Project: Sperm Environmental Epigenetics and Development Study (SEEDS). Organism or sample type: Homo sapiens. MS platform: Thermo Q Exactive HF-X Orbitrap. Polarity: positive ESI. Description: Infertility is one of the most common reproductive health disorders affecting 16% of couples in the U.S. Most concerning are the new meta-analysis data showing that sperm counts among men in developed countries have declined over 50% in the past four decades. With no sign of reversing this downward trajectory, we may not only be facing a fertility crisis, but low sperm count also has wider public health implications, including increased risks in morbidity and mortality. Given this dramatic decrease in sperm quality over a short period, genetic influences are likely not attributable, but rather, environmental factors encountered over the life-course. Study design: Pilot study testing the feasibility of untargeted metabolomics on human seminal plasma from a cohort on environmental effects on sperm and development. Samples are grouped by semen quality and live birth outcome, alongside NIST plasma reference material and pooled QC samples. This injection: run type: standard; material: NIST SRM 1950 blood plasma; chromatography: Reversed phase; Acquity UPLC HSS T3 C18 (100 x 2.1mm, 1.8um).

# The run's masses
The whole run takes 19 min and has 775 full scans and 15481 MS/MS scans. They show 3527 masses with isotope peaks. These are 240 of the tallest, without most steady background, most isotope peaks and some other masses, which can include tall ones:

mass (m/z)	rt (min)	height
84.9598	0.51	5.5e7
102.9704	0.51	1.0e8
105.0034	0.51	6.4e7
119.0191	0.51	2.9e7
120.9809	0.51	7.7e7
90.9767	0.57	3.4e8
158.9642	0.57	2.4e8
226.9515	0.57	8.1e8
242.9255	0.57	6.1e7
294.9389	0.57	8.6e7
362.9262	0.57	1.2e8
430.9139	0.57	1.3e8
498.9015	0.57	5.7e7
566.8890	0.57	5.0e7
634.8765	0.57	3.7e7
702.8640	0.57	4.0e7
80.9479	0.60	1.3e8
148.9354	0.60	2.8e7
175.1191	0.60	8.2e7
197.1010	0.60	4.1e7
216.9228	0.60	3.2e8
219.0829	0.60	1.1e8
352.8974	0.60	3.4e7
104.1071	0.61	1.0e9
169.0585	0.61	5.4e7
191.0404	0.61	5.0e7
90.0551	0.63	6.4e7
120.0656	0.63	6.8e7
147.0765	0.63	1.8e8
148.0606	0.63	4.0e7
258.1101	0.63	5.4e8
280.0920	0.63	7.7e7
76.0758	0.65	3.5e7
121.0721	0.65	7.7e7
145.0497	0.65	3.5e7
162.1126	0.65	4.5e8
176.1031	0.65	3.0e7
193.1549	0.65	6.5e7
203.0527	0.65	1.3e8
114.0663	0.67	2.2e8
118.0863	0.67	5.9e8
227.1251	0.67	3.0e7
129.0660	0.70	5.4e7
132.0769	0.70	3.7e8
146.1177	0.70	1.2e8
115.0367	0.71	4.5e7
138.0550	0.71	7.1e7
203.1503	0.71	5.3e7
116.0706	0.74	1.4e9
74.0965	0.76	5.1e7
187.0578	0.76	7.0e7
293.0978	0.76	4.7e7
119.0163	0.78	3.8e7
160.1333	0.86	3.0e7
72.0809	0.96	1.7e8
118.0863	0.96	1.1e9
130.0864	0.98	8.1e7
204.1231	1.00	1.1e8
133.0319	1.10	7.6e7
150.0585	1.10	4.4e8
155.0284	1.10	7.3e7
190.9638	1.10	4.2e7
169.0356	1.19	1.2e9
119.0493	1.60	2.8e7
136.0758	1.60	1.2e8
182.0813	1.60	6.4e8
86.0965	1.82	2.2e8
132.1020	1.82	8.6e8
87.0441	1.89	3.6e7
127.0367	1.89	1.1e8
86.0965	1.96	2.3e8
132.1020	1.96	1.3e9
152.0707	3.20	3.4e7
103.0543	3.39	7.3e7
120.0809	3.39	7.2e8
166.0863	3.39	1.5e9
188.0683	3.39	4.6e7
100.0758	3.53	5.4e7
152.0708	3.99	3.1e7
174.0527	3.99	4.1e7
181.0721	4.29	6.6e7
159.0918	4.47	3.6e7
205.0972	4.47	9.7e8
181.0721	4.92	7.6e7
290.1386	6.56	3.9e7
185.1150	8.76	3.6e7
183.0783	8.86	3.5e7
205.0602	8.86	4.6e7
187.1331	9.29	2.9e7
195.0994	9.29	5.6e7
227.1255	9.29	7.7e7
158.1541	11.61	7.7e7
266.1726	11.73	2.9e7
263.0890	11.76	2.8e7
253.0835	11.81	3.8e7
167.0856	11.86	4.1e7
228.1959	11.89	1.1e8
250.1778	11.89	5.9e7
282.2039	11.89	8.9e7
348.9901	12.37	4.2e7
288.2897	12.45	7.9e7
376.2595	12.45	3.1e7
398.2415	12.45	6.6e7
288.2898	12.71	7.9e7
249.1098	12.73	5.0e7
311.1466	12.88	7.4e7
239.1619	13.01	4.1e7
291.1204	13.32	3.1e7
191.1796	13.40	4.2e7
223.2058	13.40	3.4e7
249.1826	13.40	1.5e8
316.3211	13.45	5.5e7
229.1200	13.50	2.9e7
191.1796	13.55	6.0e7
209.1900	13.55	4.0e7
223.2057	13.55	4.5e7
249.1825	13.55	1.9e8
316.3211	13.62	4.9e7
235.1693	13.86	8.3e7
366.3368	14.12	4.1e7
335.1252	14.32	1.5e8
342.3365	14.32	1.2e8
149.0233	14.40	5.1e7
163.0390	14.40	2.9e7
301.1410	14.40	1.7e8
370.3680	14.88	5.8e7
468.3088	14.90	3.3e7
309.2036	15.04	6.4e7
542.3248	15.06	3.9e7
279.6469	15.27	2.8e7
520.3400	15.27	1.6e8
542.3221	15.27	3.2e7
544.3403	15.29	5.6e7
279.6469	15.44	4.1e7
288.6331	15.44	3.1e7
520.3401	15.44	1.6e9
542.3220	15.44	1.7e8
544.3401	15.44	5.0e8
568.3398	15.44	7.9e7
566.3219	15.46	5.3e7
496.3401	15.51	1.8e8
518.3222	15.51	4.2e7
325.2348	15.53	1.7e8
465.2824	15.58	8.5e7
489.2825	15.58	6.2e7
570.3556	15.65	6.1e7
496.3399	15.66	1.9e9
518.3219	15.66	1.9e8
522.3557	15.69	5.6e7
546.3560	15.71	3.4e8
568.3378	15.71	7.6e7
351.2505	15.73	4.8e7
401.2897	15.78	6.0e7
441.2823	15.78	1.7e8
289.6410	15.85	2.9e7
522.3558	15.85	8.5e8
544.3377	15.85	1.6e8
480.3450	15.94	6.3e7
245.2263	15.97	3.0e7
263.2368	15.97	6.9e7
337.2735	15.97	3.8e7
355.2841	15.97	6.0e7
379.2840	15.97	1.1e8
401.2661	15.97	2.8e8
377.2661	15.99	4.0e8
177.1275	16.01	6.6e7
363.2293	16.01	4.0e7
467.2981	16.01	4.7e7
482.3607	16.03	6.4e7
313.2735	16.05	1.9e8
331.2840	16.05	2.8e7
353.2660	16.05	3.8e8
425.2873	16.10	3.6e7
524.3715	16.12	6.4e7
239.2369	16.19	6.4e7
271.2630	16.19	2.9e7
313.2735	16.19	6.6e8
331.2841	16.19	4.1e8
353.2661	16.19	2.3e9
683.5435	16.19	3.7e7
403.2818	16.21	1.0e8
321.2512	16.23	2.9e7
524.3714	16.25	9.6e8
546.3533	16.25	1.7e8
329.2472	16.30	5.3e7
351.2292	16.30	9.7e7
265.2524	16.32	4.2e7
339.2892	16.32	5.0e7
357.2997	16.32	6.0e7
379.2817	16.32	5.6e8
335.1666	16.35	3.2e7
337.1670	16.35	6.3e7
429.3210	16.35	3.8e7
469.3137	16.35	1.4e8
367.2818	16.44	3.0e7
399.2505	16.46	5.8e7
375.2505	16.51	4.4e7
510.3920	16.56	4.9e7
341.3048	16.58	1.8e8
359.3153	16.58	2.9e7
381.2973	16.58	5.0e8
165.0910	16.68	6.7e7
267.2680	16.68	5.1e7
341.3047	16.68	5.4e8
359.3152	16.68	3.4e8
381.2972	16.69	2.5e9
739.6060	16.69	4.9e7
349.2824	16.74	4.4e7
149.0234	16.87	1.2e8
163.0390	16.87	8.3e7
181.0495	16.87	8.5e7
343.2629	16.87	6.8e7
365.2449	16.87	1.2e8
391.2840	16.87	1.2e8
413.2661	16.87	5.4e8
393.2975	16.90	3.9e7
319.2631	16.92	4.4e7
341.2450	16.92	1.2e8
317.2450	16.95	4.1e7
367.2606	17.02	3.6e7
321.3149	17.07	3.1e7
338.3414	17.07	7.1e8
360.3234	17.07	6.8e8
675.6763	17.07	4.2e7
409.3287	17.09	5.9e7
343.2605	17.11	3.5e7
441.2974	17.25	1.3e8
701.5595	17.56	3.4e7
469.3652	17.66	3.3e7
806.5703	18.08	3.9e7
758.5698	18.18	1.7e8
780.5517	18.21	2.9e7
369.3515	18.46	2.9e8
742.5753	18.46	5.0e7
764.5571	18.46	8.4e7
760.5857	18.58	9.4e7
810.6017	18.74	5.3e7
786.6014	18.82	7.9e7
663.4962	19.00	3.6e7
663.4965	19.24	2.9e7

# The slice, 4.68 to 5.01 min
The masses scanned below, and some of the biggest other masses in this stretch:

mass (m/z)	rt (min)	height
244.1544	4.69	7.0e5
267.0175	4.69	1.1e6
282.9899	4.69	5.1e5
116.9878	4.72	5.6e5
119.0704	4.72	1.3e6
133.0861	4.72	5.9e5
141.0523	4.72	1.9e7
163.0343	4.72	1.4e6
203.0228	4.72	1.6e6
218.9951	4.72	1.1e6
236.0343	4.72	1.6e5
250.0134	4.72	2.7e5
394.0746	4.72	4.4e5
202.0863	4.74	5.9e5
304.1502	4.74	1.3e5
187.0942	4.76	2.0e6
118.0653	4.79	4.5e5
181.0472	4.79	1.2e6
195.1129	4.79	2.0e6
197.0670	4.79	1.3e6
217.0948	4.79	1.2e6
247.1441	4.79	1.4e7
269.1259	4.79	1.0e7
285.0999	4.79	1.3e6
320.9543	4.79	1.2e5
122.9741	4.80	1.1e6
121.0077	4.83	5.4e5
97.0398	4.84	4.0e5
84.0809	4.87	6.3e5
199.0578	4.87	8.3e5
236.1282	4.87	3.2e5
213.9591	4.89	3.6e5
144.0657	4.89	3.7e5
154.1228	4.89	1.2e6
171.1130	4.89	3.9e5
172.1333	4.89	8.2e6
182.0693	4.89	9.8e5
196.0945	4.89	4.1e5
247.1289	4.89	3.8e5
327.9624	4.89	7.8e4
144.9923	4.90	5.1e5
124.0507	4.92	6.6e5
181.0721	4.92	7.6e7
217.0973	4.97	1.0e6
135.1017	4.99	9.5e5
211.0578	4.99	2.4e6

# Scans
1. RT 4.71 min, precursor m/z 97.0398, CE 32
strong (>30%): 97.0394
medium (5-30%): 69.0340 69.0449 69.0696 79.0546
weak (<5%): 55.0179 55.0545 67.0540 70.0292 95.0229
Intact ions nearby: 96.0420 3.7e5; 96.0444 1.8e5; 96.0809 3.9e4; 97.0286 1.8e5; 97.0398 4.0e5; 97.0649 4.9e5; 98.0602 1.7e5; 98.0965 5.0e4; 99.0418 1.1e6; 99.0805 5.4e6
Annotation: Likely formula C4H4N2O ([M+H]+, ion C4H5N2O+). The spectrum may be mixed.

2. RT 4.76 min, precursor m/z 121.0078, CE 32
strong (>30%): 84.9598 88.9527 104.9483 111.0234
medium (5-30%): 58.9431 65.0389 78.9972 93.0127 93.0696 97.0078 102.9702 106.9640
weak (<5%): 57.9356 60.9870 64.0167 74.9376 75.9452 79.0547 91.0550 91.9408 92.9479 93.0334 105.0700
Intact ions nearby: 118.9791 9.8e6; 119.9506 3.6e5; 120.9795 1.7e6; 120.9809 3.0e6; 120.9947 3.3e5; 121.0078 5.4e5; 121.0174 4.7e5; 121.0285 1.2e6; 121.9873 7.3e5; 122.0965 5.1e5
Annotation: Reads as inorganic or metal-containing ion. Estimated probability 0.80. The spectrum may be mixed.

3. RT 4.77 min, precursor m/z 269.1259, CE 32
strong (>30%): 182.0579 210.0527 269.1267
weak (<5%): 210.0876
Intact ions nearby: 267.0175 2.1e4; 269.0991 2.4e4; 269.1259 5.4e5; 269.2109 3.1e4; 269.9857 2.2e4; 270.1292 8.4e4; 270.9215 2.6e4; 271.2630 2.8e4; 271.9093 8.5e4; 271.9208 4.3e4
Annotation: Ion formula probably C14H18N2NaO2+. Estimated probability 0.59.
Annotated peaks: 269.1267 = C14H18N2NaO2+ precursor; 210.0527 = C11H9NNaO2+ (C3H9N lost); 182.0579 = C10H9NNaO+ (C4H9NO lost)

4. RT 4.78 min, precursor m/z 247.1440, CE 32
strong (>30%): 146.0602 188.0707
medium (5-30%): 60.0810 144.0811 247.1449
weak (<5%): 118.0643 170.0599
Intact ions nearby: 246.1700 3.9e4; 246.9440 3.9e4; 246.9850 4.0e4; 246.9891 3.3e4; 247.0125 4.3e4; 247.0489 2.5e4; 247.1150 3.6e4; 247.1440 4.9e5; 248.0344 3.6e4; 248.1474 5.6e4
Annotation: Comes out with scan 3, and together they fit one molecule, C14H18N2O2, as [M+Na]+ there and [M+H]+ here. [M+H]+ of Hypaphorine (C14H18N2O2); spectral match. C[N+](C)(C)C(Cc1c[nH]c2ccccc12)C(=O)[O-] A positional isomer or stereoisomer could give the same spectrum.
Annotated peaks: 247.1449 = C14H19N2O2+ precursor; 188.0707 = C11H10NO2+ (C3H9N lost); 170.0599 = C11H8NO+; 146.0602 = C9H8NO+; 144.0811 = C10H10N+; 118.0643 = C8H8N+ from *c1c[nH]c2ccccc12; 60.0810 = C3H10N+ protonated trimethylamine

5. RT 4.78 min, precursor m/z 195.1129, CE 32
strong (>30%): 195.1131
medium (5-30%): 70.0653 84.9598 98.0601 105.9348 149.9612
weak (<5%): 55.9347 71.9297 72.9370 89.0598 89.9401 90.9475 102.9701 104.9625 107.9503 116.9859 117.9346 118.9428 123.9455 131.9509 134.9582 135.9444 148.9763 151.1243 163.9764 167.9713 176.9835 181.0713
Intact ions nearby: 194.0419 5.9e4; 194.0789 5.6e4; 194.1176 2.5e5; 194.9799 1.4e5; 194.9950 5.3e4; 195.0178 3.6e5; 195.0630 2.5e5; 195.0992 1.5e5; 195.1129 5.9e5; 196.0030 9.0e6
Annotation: Ion formula probably C10H15N2O2+. Estimated probability 0.86. The spectrum may be mixed.
Possible structures for C10H14N2O2 [M+H]+ (probability): O=C1C2CCCN2C(=O)C2CCCN12: 22%; none of these: 78%
Annotated peaks: 195.1131 = C10H15N2O2+ precursor; 98.0601 = C5H8NO+ (C5H7NO lost); 70.0653 = C4H8N+

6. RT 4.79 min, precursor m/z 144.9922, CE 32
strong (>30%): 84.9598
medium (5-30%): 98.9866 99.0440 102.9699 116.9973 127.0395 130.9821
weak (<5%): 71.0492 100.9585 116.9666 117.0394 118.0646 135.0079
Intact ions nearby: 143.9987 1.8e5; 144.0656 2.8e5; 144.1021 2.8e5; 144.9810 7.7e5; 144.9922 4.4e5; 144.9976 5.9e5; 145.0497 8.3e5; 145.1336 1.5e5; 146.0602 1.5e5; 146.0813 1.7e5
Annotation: Reads as inorganic or metal-containing ion. Estimated probability 0.80. The spectrum may be mixed.

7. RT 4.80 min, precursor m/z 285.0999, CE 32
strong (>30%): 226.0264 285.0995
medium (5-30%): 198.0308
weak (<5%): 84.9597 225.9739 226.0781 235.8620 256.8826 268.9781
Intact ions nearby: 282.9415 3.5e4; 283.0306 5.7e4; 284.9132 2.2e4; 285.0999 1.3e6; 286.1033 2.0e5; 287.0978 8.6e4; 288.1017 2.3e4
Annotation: Comes out with scan 4, and the two masses fit one molecule, C14H18N2O2, as [M+H]+ there and [M+K]+ here. That would make the ion C14H18KN2O2+.
Annotated peaks: 285.0995 = C14H18KN2O2+ precursor; 226.0264 = C11H9KNO2+ (C3H9N lost)

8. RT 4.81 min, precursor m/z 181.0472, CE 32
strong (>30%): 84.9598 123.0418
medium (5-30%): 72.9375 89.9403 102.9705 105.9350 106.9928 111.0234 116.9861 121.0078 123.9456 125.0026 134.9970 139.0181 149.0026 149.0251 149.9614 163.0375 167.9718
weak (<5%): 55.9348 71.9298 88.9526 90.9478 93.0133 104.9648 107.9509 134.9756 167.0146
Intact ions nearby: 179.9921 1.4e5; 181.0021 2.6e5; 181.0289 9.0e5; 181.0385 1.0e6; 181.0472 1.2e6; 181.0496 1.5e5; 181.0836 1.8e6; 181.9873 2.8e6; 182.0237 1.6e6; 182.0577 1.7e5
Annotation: Ion formula probably C7H10NaO4+. Another ion of the same compound would help confirm this. Some main peaks are unassigned, so the spectrum may be mixed. The spectrum may be mixed.

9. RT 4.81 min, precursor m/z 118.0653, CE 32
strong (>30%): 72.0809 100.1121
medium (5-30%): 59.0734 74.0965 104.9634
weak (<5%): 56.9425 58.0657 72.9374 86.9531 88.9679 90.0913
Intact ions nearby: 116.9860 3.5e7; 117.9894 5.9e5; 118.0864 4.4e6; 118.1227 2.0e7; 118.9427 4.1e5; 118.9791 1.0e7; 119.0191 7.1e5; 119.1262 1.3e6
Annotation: The ion is C8H8N+. The spectrum may be mixed.

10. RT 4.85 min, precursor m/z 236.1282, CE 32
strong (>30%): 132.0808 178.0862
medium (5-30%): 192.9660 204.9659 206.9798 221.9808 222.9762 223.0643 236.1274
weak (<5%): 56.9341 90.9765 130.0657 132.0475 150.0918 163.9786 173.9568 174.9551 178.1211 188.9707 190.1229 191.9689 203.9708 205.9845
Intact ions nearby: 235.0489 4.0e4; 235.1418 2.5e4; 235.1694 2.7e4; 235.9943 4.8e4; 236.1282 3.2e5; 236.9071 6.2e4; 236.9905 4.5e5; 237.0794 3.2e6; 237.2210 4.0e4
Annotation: [M+H]+ of C13H17NO3; best candidate, uncertain: CC(=O)CC(C)NC(C(=O)O)c1ccccc1. Estimated probability 0.67.
Possible structures for C13H17NO3 [M+H]+ (probability): CC(=O)CC(C)NC(C(=O)O)c1ccccc1: 67%; none of these: 33%
Annotated peaks: 236.1274 = C13H18NO3+ precursor; 178.0862 = C10H12NO2+ (C3H6O lost); 132.0808 = C9H10N+

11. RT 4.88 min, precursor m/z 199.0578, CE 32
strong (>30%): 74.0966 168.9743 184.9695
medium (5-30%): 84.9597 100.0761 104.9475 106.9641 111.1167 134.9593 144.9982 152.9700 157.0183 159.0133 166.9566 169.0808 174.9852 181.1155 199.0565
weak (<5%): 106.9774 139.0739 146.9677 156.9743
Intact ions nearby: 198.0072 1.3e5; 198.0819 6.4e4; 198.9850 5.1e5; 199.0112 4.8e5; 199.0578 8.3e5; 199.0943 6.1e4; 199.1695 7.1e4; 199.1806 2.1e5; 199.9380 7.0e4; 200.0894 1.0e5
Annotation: No annotation. The spectrum may be mixed.

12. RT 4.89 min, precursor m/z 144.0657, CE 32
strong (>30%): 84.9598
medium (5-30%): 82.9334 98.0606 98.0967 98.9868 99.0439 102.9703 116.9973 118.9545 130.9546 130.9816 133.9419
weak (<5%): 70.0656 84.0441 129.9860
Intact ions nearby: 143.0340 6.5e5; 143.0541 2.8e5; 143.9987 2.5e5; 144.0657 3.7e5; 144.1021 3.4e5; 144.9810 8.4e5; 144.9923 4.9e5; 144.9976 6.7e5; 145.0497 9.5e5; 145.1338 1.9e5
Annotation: Ion formula probably C6H10NO3+. Another ion of the same compound would help confirm this. Some main peaks are unassigned, so the spectrum may be mixed. The spectrum may be mixed.

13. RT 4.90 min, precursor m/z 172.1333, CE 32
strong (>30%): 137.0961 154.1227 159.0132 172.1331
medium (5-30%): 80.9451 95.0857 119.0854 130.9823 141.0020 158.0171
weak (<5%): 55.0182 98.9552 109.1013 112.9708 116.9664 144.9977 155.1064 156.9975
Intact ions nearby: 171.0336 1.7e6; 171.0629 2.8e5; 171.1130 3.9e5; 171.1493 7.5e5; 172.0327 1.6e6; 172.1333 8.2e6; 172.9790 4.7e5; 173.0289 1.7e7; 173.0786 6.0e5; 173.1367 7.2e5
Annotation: [M+H]+ of C9H17NO2; probably gabapentin, NCC1(CC(=O)O)CCCCC1 or a near isomer. Estimated probability 0.73.
Possible structures for C9H17NO2 [M+H]+ (probability): gabapentin, NCC1(CC(=O)O)CCCCC1: 37%; none of these: 63%
Annotated peaks: 172.1331 = C9H18NO2+ precursor; 155.1064 = C9H15O2+ (NH3 lost); 154.1227 = C9H16NO+ (H2O lost); 137.0961 = C9H13O+ (H2O + NH3 lost); 119.0854 = C9H11+ (2 H2O + NH3 lost); 95.0857 = C7H11+ (C2H7NO2 lost)

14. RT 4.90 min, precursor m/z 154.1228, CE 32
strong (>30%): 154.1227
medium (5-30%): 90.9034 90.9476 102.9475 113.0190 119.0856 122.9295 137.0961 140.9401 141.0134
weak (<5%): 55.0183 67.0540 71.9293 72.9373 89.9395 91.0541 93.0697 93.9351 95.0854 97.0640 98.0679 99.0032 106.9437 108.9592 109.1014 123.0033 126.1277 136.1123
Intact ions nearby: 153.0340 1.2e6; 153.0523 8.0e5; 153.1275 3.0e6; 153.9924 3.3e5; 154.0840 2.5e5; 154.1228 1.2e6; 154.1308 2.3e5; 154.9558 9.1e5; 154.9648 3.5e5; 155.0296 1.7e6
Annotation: Elutes with scan 13, whose fragments include this mass, so it may be a piece broken off in the ion source. From this scan alone: The ion is C9H16NO+. The spectrum may be mixed.

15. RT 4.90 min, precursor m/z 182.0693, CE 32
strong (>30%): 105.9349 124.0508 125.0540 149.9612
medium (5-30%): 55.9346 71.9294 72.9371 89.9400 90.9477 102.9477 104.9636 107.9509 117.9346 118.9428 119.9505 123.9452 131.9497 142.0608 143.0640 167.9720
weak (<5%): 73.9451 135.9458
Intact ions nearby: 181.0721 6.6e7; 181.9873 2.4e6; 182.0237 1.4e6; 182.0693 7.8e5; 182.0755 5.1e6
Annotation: By mass alone: 124.0508 C5H6N3O+. The spectrum may be mixed.

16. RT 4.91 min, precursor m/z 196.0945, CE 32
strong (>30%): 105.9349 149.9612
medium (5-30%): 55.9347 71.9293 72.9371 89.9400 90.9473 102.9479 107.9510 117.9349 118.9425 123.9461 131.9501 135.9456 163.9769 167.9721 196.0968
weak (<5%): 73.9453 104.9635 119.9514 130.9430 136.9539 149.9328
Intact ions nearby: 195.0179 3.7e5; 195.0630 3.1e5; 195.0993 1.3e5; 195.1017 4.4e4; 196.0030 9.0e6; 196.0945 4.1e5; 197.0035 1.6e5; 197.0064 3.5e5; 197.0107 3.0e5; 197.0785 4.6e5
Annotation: Reads as inorganic or metal-containing ion. Estimated probability 0.80. The spectrum may be mixed.

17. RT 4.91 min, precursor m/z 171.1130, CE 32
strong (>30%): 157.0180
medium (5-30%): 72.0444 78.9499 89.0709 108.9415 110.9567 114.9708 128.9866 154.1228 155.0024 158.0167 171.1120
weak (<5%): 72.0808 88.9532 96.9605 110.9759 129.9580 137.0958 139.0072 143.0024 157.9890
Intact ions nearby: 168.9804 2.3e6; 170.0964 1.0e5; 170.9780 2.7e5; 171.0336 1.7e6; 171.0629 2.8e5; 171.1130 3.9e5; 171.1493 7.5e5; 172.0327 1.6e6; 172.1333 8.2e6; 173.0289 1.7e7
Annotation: Ion formula probably C8H15N2O2+. The call may need more than this one scan. Some main peaks are unassigned, so the spectrum may be mixed. The spectrum may be mixed.

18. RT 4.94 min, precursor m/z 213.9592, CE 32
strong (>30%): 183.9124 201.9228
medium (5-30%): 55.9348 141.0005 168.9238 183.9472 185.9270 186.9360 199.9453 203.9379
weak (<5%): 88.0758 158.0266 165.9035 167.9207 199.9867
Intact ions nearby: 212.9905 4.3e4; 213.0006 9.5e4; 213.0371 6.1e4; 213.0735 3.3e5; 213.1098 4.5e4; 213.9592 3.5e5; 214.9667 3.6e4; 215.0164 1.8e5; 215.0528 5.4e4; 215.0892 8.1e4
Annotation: Reads as inorganic or metal-containing ion. Estimated probability 0.80.

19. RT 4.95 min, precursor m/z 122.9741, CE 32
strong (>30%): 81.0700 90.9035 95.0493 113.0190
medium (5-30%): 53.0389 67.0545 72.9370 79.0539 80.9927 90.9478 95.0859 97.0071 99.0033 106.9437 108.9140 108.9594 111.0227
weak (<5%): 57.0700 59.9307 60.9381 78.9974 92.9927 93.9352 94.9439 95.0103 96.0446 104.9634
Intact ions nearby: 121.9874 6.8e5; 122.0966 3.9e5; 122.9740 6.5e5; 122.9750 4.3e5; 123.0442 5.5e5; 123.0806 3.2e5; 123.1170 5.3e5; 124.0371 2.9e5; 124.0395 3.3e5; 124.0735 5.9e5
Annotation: No annotation. The spectrum may be mixed.

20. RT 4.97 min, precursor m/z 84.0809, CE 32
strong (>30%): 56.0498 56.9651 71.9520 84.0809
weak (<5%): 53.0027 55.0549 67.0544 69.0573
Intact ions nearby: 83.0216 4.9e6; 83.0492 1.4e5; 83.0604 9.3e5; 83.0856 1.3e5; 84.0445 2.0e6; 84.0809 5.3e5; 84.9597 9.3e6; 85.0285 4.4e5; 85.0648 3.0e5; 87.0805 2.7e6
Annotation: The ion is C5H10N+. The spectrum may be mixed.

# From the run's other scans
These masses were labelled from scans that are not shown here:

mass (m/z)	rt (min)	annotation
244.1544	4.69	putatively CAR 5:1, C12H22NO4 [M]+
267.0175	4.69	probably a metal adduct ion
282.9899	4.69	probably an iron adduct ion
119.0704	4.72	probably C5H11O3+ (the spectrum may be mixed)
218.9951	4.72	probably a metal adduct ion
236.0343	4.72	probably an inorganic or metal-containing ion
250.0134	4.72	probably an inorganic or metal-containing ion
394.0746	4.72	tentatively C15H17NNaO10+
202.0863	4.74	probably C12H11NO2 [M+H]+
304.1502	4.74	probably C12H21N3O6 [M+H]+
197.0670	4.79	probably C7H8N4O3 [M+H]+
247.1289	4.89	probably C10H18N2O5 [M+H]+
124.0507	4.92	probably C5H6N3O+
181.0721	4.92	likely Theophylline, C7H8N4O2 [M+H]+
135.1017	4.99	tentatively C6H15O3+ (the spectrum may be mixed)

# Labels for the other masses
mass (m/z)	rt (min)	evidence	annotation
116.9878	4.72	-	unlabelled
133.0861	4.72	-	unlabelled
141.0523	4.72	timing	probably [M+Na]+ of the molecule that gives 119.0704 (C5H10O3)
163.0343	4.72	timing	probably [M+2Na-H]+ of the molecule that gives 119.0704 (C5H10O3)
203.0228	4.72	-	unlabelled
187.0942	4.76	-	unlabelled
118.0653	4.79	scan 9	probably C8H8N+ (the spectrum may be mixed)
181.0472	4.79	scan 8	tentatively C7H10NaO4+ (the spectrum may be mixed)
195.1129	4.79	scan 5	tentatively C10H15N2O2+ (the spectrum may be mixed)
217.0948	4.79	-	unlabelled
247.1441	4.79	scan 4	putatively Hypaphorine, C14H18N2O2 [M+H]+
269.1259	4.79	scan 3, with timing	probably [M+Na]+ of the molecule that gives 247.1441 (putatively Hypaphorine)
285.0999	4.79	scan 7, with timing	probably [M+K]+ of the molecule that gives 247.1441 (putatively Hypaphorine)
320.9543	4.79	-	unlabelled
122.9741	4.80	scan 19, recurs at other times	unlabelled (perhaps background, or a peak's tail)
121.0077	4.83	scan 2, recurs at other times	probably an inorganic or metal-containing ion (perhaps background, or a peak's tail)
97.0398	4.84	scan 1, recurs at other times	probably C4H4N2O [M+H]+ (the spectrum may be mixed) (perhaps background, or a peak's tail)
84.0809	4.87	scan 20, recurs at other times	probably C5H10N+ (the spectrum may be mixed) (perhaps background, or a peak's tail)
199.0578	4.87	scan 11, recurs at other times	unlabelled (perhaps background, or a peak's tail)
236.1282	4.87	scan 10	tentatively CC(=O)CC(C)NC(C(=O)O)c1ccccc1, C13H17NO3 [M+H]+
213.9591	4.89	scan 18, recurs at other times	probably an inorganic or metal-containing ion (perhaps background, or a peak's tail)
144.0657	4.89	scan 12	tentatively C6H10NO3+ (the spectrum may be mixed)
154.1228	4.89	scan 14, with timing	C9H16NO+, probably an in-source fragment of the molecule that gives 172.1333 (likely gabapentin or an isomer)
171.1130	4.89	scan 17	tentatively C8H15N2O2+ (the spectrum may be mixed)
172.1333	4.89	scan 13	likely gabapentin or an isomer, C9H17NO2 [M+H]+
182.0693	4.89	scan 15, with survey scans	probably an isotope peak of 181.0721
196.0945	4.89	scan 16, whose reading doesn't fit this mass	unlabelled
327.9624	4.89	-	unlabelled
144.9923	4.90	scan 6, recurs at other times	probably an inorganic or metal-containing ion (perhaps background, or a peak's tail)
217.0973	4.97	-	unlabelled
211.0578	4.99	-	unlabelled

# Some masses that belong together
- At 4.72 min, 3 masses probably come from one molecule, C5H10O3: 119.0704 [M+H]+, 141.0523 [M+Na]+ and 163.0343 [M+2Na-H]+.
- At 4.79 min, 3 masses probably come from one molecule, putatively Hypaphorine (C14H18N2O2): 247.1441 [M+H]+, 269.1259 [M+Na]+ and 285.0999 [M+K]+.
- At 4.89 min, 2 masses probably come from one molecule, likely gabapentin or an isomer (C9H17NO2): 172.1333 [M+H]+ and 154.1228 fragment.